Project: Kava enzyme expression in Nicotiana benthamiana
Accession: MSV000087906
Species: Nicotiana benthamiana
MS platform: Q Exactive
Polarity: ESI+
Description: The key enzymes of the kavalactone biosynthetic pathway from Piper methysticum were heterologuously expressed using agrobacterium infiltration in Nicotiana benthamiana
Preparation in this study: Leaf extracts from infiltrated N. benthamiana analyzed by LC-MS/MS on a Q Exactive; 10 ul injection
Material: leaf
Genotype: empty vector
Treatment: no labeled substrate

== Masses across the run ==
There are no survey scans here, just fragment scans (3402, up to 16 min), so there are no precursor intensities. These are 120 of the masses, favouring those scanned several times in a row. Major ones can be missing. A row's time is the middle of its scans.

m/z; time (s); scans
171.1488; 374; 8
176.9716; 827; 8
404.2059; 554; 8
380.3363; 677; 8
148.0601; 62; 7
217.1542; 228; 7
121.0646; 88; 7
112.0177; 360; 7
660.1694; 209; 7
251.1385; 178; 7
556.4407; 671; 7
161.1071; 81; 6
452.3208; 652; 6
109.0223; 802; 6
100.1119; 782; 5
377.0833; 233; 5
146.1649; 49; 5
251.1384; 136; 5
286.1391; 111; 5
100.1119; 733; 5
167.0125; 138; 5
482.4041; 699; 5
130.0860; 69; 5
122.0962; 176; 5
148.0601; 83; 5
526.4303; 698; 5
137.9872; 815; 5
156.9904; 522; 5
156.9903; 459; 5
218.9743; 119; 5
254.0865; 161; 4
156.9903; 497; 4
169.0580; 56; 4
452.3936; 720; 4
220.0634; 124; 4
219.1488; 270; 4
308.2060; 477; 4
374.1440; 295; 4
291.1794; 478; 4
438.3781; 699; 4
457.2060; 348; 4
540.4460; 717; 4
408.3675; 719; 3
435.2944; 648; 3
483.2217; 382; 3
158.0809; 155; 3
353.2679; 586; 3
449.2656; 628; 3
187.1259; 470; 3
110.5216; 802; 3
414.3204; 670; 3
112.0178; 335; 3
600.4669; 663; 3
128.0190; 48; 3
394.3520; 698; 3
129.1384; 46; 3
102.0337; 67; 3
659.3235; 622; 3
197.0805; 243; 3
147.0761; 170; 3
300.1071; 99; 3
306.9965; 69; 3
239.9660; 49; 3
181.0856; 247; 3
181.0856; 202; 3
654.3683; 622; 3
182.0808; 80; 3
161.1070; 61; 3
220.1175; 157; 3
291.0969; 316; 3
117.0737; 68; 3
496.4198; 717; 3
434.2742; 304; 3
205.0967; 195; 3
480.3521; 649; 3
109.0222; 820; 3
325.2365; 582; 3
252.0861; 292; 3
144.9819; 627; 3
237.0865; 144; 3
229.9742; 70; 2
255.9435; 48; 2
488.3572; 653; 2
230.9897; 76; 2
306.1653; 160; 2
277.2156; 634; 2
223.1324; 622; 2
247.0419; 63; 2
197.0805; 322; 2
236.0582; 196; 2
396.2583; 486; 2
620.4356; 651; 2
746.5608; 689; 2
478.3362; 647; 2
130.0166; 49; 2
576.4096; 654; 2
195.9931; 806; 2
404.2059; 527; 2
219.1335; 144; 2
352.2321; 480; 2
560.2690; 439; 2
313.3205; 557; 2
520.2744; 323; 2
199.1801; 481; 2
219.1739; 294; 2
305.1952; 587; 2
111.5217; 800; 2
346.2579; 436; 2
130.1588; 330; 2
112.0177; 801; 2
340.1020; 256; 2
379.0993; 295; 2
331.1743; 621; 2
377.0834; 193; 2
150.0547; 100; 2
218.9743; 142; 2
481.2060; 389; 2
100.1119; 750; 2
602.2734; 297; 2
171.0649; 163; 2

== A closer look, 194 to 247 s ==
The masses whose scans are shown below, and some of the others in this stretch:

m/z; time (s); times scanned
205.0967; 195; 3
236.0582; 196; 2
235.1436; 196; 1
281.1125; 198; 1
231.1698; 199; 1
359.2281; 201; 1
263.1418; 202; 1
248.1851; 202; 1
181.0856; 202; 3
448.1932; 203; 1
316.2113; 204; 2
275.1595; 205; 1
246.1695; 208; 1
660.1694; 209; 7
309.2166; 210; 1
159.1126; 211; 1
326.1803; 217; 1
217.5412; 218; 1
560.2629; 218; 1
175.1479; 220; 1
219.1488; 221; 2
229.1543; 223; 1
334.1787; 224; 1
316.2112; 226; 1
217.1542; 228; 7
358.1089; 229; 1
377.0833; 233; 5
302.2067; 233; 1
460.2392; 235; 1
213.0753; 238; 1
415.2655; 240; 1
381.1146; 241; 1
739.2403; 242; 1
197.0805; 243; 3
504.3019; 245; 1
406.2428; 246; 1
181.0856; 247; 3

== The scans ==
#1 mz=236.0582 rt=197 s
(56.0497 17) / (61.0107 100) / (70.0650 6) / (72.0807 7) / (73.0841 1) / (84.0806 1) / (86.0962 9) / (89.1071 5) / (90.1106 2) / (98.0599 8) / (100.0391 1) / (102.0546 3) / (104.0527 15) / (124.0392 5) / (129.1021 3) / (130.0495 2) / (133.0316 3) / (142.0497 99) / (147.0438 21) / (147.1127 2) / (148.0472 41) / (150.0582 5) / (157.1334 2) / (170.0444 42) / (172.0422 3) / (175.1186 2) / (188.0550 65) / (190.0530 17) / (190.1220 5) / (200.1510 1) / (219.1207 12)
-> Ion C8H14NO5S+, likely [M+H]+ of C8H13NO5S; structure open. Confidence 1.00. Class: Carboxylic acids and derivatives.
Fragment ions:
m/z 190.0530 C7H12NO3S+ (loss of CH2O2)
m/z 188.0550 C7H10NO5+ (loss of CH4S)
m/z 170.0444 C7H8NO4+
m/z 150.0582 C5H12NO2S+ (loss of C3H2O3)
m/z 142.0497 C6H8NO3+ (loss of C2H6O2S)
m/z 124.0392 C6H6NO2+
m/z 104.0527 C4H10NS+ (loss of C4H4O5)
m/z 98.0599 C5H8NO+ (loss of C3H6O4S)
m/z 86.0962 C5H12N+ (loss of C3H2O5S)
m/z 72.0807 C4H10N+ (loss of C4H4O5S)
m/z 70.0650 C4H8N+ (loss of C4H6O5S)
m/z 61.0107 C2H5S+ (loss of C6H9NO5)
m/z 56.0497 C3H6N+ (loss of C5H8O5S)
Chance of each structure for C8H13NO5S [M+H]+:
2-[(2-carboxyacetyl)amino]-4-methylsulfanylbutanoic acid, CSCCC(NC(=O)CC(=O)O)C(=O)O (in silico): 15%
CSCCC(NC(=O)C(=O)CO)C(=O)O (in silico): 3%
not listed: 82%

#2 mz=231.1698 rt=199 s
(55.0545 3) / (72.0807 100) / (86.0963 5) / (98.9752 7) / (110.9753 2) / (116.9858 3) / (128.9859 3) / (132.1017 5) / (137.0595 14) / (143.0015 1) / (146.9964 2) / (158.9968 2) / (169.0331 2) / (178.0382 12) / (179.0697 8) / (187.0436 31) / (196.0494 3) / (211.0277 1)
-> Ion C11H23N2O3+, likely [M+H]+ of C11H22N2O3; structure open. Confidence 1.00. Class: Carboxylic acids and derivatives.
Fragment ions:
m/z 132.1017 C6H14NO2+ (loss of C5H9NO)
m/z 86.0963 C5H12N+ (loss of C6H11NO3)
m/z 72.0807 C4H10N+ (loss of C7H13NO3)
Chance of each structure for C11H22N2O3 [M+H]+:
Valylleucine, CC(C)CC(NC(=O)C(N)C(C)C)C(=O)O: 12%
not listed: 88%

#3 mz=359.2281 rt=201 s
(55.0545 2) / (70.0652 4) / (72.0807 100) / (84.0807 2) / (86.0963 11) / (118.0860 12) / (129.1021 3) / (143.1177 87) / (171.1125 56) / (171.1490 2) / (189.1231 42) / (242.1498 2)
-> Ion C16H31N4O5+, likely [M+H]+ of C16H30N4O5; structure open. Confidence 0.99.
Fragment ions:
m/z 189.1231 C8H17N2O3+ (loss of C8H14N2O2)
m/z 171.1125 C8H15N2O2+ (loss of C8H16N2O3)
m/z 143.1177 C7H15N2O+
m/z 118.0860 C5H12NO2+
m/z 86.0963 C5H12N+
m/z 72.0807 C4H10N+

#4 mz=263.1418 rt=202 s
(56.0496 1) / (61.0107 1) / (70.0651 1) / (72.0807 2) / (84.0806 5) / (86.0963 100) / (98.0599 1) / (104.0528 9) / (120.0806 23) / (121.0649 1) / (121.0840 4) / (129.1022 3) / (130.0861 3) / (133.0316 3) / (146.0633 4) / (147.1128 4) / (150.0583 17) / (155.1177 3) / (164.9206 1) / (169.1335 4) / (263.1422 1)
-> Likely Leu-met, CSCCC(NC(=O)C(N)CC(C)C)C(=O)O or a close isomer (C11H22N2O3S, [M+H]+). Confidence 0.74. Class: Carboxylic acids and derivatives.
Fragment ions:
m/z 263.1422 precursor
m/z 150.0583 C5H12NO2S+ (loss of C6H11NO)
m/z 120.0806 C8H10N+
m/z 104.0528 C4H10NS+ (loss of C7H13NO3)
m/z 86.0963 C5H12N+ (loss of C6H11NO3S)
m/z 84.0806 C5H10N+ (loss of C6H13NO3S)
Chance of each structure for C11H22N2O3S [M+H]+:
Leu-met, CSCCC(NC(=O)C(N)CC(C)C)C(=O)O: 18%
H-Ile-Met-OH, CCC(C)C(N)C(=O)NC(CCSC)C(=O)O: 10%
not listed: 72%

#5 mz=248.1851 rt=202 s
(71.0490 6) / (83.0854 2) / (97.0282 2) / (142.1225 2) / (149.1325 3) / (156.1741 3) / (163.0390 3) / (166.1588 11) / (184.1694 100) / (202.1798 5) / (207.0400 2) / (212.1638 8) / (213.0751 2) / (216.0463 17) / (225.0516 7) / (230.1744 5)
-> Ion C12H26NO4+, likely [M+H]+ of C12H25NO4; structure open. Confidence 0.99.
Fragment ions:
m/z 230.1744 C12H24NO3+ (loss of H2O)
m/z 212.1638 C12H22NO2+ (loss of 2 H2O)
m/z 202.1798 C11H24NO2+ (loss of CH2O2)
m/z 184.1694 C11H22NO+ (loss of CH2O2 + H2O)
m/z 166.1588 C11H20N+
m/z 71.0490 C4H7O+ (loss of C8H19NO3)

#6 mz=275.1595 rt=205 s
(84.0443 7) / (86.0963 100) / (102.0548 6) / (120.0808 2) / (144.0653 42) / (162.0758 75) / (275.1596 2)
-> Ion C12H23N2O5+, likely [M+H]+ of C12H22N2O5; structure open. Confidence 1.00. Class: Carboxylic acids and derivatives.
Fragment ions:
m/z 275.1596 precursor
m/z 162.0758 C6H12NO4+ (loss of C6H11NO)
m/z 144.0653 C6H10NO3+ (loss of C6H13NO2)
m/z 102.0548 C4H8NO2+ (loss of C8H15NO3)
m/z 86.0963 C5H12N+ (loss of C7H11NO5)
m/z 84.0443 C4H6NO+ (loss of C8H17NO4)
Chance of each structure for C12H22N2O5 [M+H]+:
COC(=O)C(CCC(=O)O)NC(=O)C(N)CC(C)C (in silico): 11%
not listed: 89%

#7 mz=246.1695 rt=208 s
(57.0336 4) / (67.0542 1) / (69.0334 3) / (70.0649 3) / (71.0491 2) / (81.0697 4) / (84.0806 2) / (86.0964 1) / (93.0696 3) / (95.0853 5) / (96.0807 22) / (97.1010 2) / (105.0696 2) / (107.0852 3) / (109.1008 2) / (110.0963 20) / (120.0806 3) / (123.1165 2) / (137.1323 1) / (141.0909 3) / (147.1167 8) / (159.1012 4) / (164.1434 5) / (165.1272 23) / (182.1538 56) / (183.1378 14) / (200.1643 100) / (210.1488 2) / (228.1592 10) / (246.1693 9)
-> The ion is C12H24NO4+. Confidence 1.00. Class: Carboxylic acids and derivatives.
Fragment ions:
m/z 246.1693 precursor
m/z 228.1592 C12H22NO3+ (loss of H2O)
m/z 200.1643 C11H22NO2+ (loss of CH2O2)
m/z 183.1378 C11H19O2+ (loss of CH5NO2)
m/z 182.1538 C11H20NO+ (loss of CH2O2 + H2O)
m/z 165.1272 C11H17O+
m/z 164.1434 C11H18N+
m/z 147.1167 C11H15+
m/z 110.0963 C7H12N+ (loss of C5H12O4)
m/z 96.0807 C6H10N+ (loss of C6H14O4)
m/z 95.0853 C7H11+ (loss of C5H13NO4)
m/z 81.0697 C6H9+ (loss of C6H15NO4)
m/z 57.0336 C3H5O+ (loss of C9H19NO3)

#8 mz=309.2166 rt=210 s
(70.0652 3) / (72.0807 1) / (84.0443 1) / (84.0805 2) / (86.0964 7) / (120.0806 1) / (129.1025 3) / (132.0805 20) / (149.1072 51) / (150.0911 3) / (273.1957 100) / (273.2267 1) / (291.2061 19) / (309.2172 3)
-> Ion C17H29N2O3+, likely [M+H]+ of C17H28N2O3; structure open. Confidence 0.97. Class: Pyridines and derivatives.
Fragment ions:
m/z 309.2172 precursor
m/z 291.2061 C17H27N2O2+ (loss of H2O)
m/z 273.1957 C17H25N2O+ (loss of 2 H2O)
m/z 149.1072 C9H13N2+ (loss of C8H16O3)
m/z 132.0805 C9H10N+ (loss of C8H19NO3)
m/z 86.0964 C5H12N+

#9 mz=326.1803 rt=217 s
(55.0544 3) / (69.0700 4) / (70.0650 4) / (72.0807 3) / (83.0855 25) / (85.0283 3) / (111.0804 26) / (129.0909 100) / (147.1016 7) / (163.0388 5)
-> Ion C13H28NO8+, likely [M+NH4]+ of C13H24O8; structure open. Confidence 0.98. Class: Fatty Acyls.
Fragment ions:
m/z 163.0388 C9H7O3+
m/z 147.1016 C7H15O3+ (loss of C6H13NO5)
m/z 129.0909 C7H13O2+ (loss of C6H15NO6)
m/z 111.0804 C7H11O+
m/z 83.0855 C6H11+

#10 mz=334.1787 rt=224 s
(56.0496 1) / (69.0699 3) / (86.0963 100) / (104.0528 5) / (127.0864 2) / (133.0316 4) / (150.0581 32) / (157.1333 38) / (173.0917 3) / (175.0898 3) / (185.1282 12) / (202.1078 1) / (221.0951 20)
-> Ion C14H28N3O4S+, likely [M+H]+ of C14H27N3O4S; structure open. Confidence 1.00. Class: Polypeptides.
Fragment ions:
m/z 221.0951 C8H17N2O3S+ (loss of C6H11NO)
m/z 185.1282 C9H17N2O2+ (loss of C5H11NO2S)
m/z 157.1333 C8H17N2O+ (loss of C6H11NO3S)
m/z 150.0581 C5H12NO2S+ (loss of C9H16N2O2)
m/z 104.0528 C4H10NS+
m/z 86.0963 C5H12N+
Chance of each structure for C14H27N3O4S [M+H]+:
Ile-Ala-Met, CCC(C)C(N)C(=O)NC(C)C(=O)NC(CCSC)C(=O)O: 50%
not listed: 50%

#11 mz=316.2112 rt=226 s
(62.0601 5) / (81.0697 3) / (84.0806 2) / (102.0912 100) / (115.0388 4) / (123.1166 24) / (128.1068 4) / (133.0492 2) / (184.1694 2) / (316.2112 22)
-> Ion C16H30NO5+, likely [M+H]+ of C16H29NO5; structure open. Confidence 0.91. Class: Fatty Acyls.
Fragment ions:
m/z 316.2112 precursor
m/z 123.1166 C9H15+ (loss of C7H15NO5)
m/z 102.0912 C5H12NO+
m/z 62.0601 C2H8NO+
Chance of each structure for C16H29NO5 [M+H]+:
COC(=O)CCC(=O)OCCN1C(C)(C)CC(O)CC1(C)C: 11%
CC1(C)CC(OC(=O)CCCC(=O)O)CC(C)(C)N1CCO (in silico): 3%
COC(=O)CCC(=O)OC1CC(C)(C)N(CCO)C(C)(C)C1 (in silico): 3%
not listed: 83%

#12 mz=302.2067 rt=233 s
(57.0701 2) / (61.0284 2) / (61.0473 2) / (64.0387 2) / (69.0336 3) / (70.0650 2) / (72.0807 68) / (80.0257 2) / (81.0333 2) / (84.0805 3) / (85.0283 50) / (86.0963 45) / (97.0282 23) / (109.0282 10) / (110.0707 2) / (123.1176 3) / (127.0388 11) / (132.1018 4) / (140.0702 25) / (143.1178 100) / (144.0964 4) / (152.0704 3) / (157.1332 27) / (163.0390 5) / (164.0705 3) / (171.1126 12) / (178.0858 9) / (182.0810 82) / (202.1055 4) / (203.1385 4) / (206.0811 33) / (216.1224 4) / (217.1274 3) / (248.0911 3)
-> Ion C14H28N3O4+, likely [M+H]+ of C14H27N3O4; structure open. A better scan would help confirm this. Confidence 0.86.
Fragment ions:
m/z 216.1224 C10H18NO4+ (loss of C4H10N2)
m/z 171.1126 C8H15N2O2+ (loss of C6H13NO2)
m/z 163.0390 C9H7O3+
m/z 157.1332 C8H17N2O+ (loss of C6H11NO3)
m/z 143.1178 C7H15N2O+ (loss of C7H13NO3)
m/z 140.0702 C7H10NO2+ (loss of C7H18N2O2)
m/z 132.1018 C6H14NO2+ (loss of C8H14N2O2)
m/z 127.0388 C6H7O3+ (loss of C8H21N3O)
m/z 109.0282 C6H5O2+
m/z 97.0282 C5H5O2+
m/z 86.0963 C5H12N+
m/z 85.0283 C4H5O2+
m/z 72.0807 C4H10N+
Chance of each structure for C14H27N3O4 [M+H]+:
Ala-Val-Ile, CCC(C)C(NC(=O)C(NC(=O)C(C)N)C(C)C)C(=O)O: 14%
Ala-Val-Leu, CC(C)CC(NC(=O)C(NC(=O)C(C)N)C(C)C)C(=O)O: 10%
not listed: 76%

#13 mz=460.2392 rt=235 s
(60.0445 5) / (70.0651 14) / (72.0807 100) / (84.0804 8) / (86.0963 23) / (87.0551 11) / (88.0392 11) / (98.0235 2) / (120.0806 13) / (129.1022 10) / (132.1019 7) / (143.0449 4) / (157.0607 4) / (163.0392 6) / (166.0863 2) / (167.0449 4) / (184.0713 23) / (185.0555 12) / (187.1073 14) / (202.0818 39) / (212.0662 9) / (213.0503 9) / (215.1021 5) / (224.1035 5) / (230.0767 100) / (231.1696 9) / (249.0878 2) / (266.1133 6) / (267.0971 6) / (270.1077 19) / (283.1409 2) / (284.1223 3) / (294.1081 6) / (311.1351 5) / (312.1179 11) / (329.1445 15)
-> Ion C19H34N5O8+, likely [M+H]+ of C19H33N5O8; structure open. Confidence 1.00.
Fragment ions:
m/z 329.1445 C13H21N4O6+ (loss of C6H13NO2)
m/z 312.1179 C13H18N3O6+ (loss of C6H16N2O2)
m/z 311.1351 C13H19N4O5+ (loss of C6H15NO3)
m/z 270.1077 C11H16N3O5+ (loss of C8H18N2O3)
m/z 267.0971 C12H15N2O5+ (loss of C7H19N3O3)
m/z 266.1133 C12H16N3O4+ (loss of C7H18N2O4)
m/z 231.1696 C11H23N2O3+
m/z 230.0767 C8H12N3O5+
m/z 224.1035 C10H14N3O3+
m/z 215.1021 C9H15N2O4+
m/z 213.0503 C8H9N2O5+
m/z 212.0662 C8H10N3O4+
m/z 202.0818 C7H12N3O4+
m/z 187.1073 C8H15N2O3+
m/z 185.0555 C7H9N2O4+
m/z 184.0713 C7H10N3O3+
m/z 163.0392 C9H7O3+
m/z 132.1019 C6H14NO2+
m/z 129.1022 C6H13N2O+
m/z 120.0806 C8H10N+
m/z 88.0392 C3H6NO2+
m/z 87.0551 C3H7N2O+
m/z 86.0963 C5H12N+
m/z 84.0804 C5H10N+
m/z 72.0807 C4H10N+
m/z 70.0651 C4H8N+
m/z 60.0445 C2H6NO+
Chance of each structure for C19H33N5O8 [M+H]+:
CC(C)CC(NC(=O)C(NC(=O)C(CC(=O)O)NC(=O)C(N)CC(N)=O)C(C)C)C(=O)O (in silico): 9%
CCC(C)C(NC(=O)C(NC(=O)C(CC(=O)O)NC(=O)C(N)CC(N)=O)C(C)C)C(=O)O (in silico): 3%
not listed: 88%

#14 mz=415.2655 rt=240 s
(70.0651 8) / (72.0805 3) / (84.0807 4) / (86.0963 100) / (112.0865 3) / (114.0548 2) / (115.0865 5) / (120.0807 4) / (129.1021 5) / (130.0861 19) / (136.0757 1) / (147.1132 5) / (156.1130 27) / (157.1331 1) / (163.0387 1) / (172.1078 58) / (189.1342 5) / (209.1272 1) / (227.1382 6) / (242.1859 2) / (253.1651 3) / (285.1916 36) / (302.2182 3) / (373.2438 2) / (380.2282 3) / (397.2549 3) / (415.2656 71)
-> Ion C18H35N6O5+, likely [M+H]+ of C18H34N6O5; structure open. Confidence 0.97. Class: Polypeptides.
Fragment ions:
m/z 415.2656 precursor
m/z 285.1916 C13H25N4O3+ (loss of C5H10N2O2)
m/z 227.1382 C11H19N2O3+ (loss of C7H16N4O2)
m/z 189.1342 C7H17N4O2+
m/z 172.1078 C7H14N3O2+
m/z 156.1130 C7H14N3O+
m/z 147.1132 C6H15N2O2+
m/z 130.0861 C6H12NO2+
m/z 129.1021 C6H13N2O+
m/z 115.0865 C5H11N2O+
m/z 86.0963 C5H12N+
m/z 84.0807 C5H10N+
m/z 70.0651 C4H8N+

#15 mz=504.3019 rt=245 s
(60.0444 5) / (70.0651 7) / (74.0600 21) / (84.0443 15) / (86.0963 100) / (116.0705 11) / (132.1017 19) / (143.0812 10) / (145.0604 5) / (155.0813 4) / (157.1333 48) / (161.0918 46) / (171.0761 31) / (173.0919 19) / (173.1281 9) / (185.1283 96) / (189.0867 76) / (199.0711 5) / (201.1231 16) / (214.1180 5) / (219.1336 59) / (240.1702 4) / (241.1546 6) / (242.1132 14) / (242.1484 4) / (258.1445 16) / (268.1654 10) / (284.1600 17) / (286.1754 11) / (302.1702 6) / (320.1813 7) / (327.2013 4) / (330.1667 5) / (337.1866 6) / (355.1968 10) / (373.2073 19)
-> Best ion formula, uncertain: C22H42N5O8+. Confidence 0.56. Class: Carboxylic acids and derivatives.
Fragment ions:
m/z 373.2073 C16H29N4O6+ (loss of C6H13NO2)
m/z 355.1968 C16H27N4O5+ (loss of C6H15NO3)
m/z 320.1813 C13H26N3O6+ (loss of C9H16N2O2)
m/z 302.1702 C13H24N3O5+
m/z 286.1754 C13H24N3O4+
m/z 284.1600 C13H22N3O4+
m/z 268.1654 C13H22N3O3+
m/z 258.1445 C11H20N3O4+
m/z 242.1132 C10H16N3O4+
m/z 241.1546 C12H21N2O3+
m/z 240.1702 C12H22N3O2+
m/z 219.1336 C9H19N2O4+
m/z 214.1180 C9H16N3O3+
m/z 201.1231 C9H17N2O3+
m/z 199.0711 C8H11N2O4+
m/z 189.0867 C7H13N2O4+
m/z 185.1283 C9H17N2O2+
m/z 173.1281 C8H17N2O2+
m/z 173.0919 C7H13N2O3+
m/z 171.0761 C7H11N2O3+
m/z 161.0918 C6H13N2O3+
m/z 157.1333 C8H17N2O+
m/z 155.0813 C7H11N2O2+
m/z 145.0604 C5H9N2O3+
m/z 143.0812 C6H11N2O2+
m/z 132.1017 C6H14NO2+
m/z 116.0705 C5H10NO2+
m/z 86.0963 C5H12N+
m/z 84.0443 C4H6NO+
m/z 74.0600 C3H8NO+
m/z 70.0651 C4H8N+
m/z 60.0444 C2H6NO+

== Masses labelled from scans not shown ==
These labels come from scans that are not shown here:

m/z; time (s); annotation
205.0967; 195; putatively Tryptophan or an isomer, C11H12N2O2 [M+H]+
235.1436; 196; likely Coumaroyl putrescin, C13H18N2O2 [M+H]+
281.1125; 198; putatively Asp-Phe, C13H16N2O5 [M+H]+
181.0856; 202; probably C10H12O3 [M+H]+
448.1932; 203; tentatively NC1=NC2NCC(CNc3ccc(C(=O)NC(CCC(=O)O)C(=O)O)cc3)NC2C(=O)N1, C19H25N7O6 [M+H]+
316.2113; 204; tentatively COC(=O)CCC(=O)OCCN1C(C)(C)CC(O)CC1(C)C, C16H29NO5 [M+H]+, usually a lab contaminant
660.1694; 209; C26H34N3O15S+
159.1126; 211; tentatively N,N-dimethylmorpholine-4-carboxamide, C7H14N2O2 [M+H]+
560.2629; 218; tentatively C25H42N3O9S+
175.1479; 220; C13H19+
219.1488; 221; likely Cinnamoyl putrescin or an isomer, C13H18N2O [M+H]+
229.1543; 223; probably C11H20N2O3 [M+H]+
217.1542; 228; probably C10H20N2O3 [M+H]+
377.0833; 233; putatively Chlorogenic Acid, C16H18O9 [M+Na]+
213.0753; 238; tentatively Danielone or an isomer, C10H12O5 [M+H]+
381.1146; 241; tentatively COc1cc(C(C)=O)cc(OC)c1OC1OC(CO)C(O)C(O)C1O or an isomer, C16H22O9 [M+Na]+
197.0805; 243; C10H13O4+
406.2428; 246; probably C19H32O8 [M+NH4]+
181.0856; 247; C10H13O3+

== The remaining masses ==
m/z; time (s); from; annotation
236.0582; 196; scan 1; probably C8H13NO5S [M+H]+
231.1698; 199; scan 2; probably C11H22N2O3 [M+H]+
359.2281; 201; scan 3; probably C16H30N4O5 [M+H]+
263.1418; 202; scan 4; likely Leu-met or an isomer, C11H22N2O3S [M+H]+
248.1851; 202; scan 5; probably C12H25NO4 [M+H]+
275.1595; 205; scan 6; probably C12H22N2O5 [M+H]+
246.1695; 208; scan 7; C12H24NO4+
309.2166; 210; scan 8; probably C17H28N2O3 [M+H]+
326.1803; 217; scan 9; probably C13H24O8 [M+NH4]+
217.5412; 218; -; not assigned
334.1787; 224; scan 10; probably C14H27N3O4S [M+H]+
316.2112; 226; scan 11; probably C16H29NO5 [M+H]+
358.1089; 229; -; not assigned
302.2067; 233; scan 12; probably C14H27N3O4 [M+H]+
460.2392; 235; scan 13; probably C19H33N5O8 [M+H]+
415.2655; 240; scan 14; probably C18H34N6O5 [M+H]+
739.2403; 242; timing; probably [2M+Na]+ of the molecule that gives 381.1146 (tentatively COc1cc(C(C)=O)cc(OC)c1OC1OC(CO)C(O)C(O)C1O or an isomer)
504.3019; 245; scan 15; tentatively C22H42N5O8+

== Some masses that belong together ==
- At 241 s, 2 masses probably come from one molecule, tentatively COc1cc(C(C)=O)cc(OC)c1OC1OC(CO)C(O)C(O)C1O or an isomer (C16H22O9): 381.1146 [M+Na]+ and 739.2403 [2M+Na]+.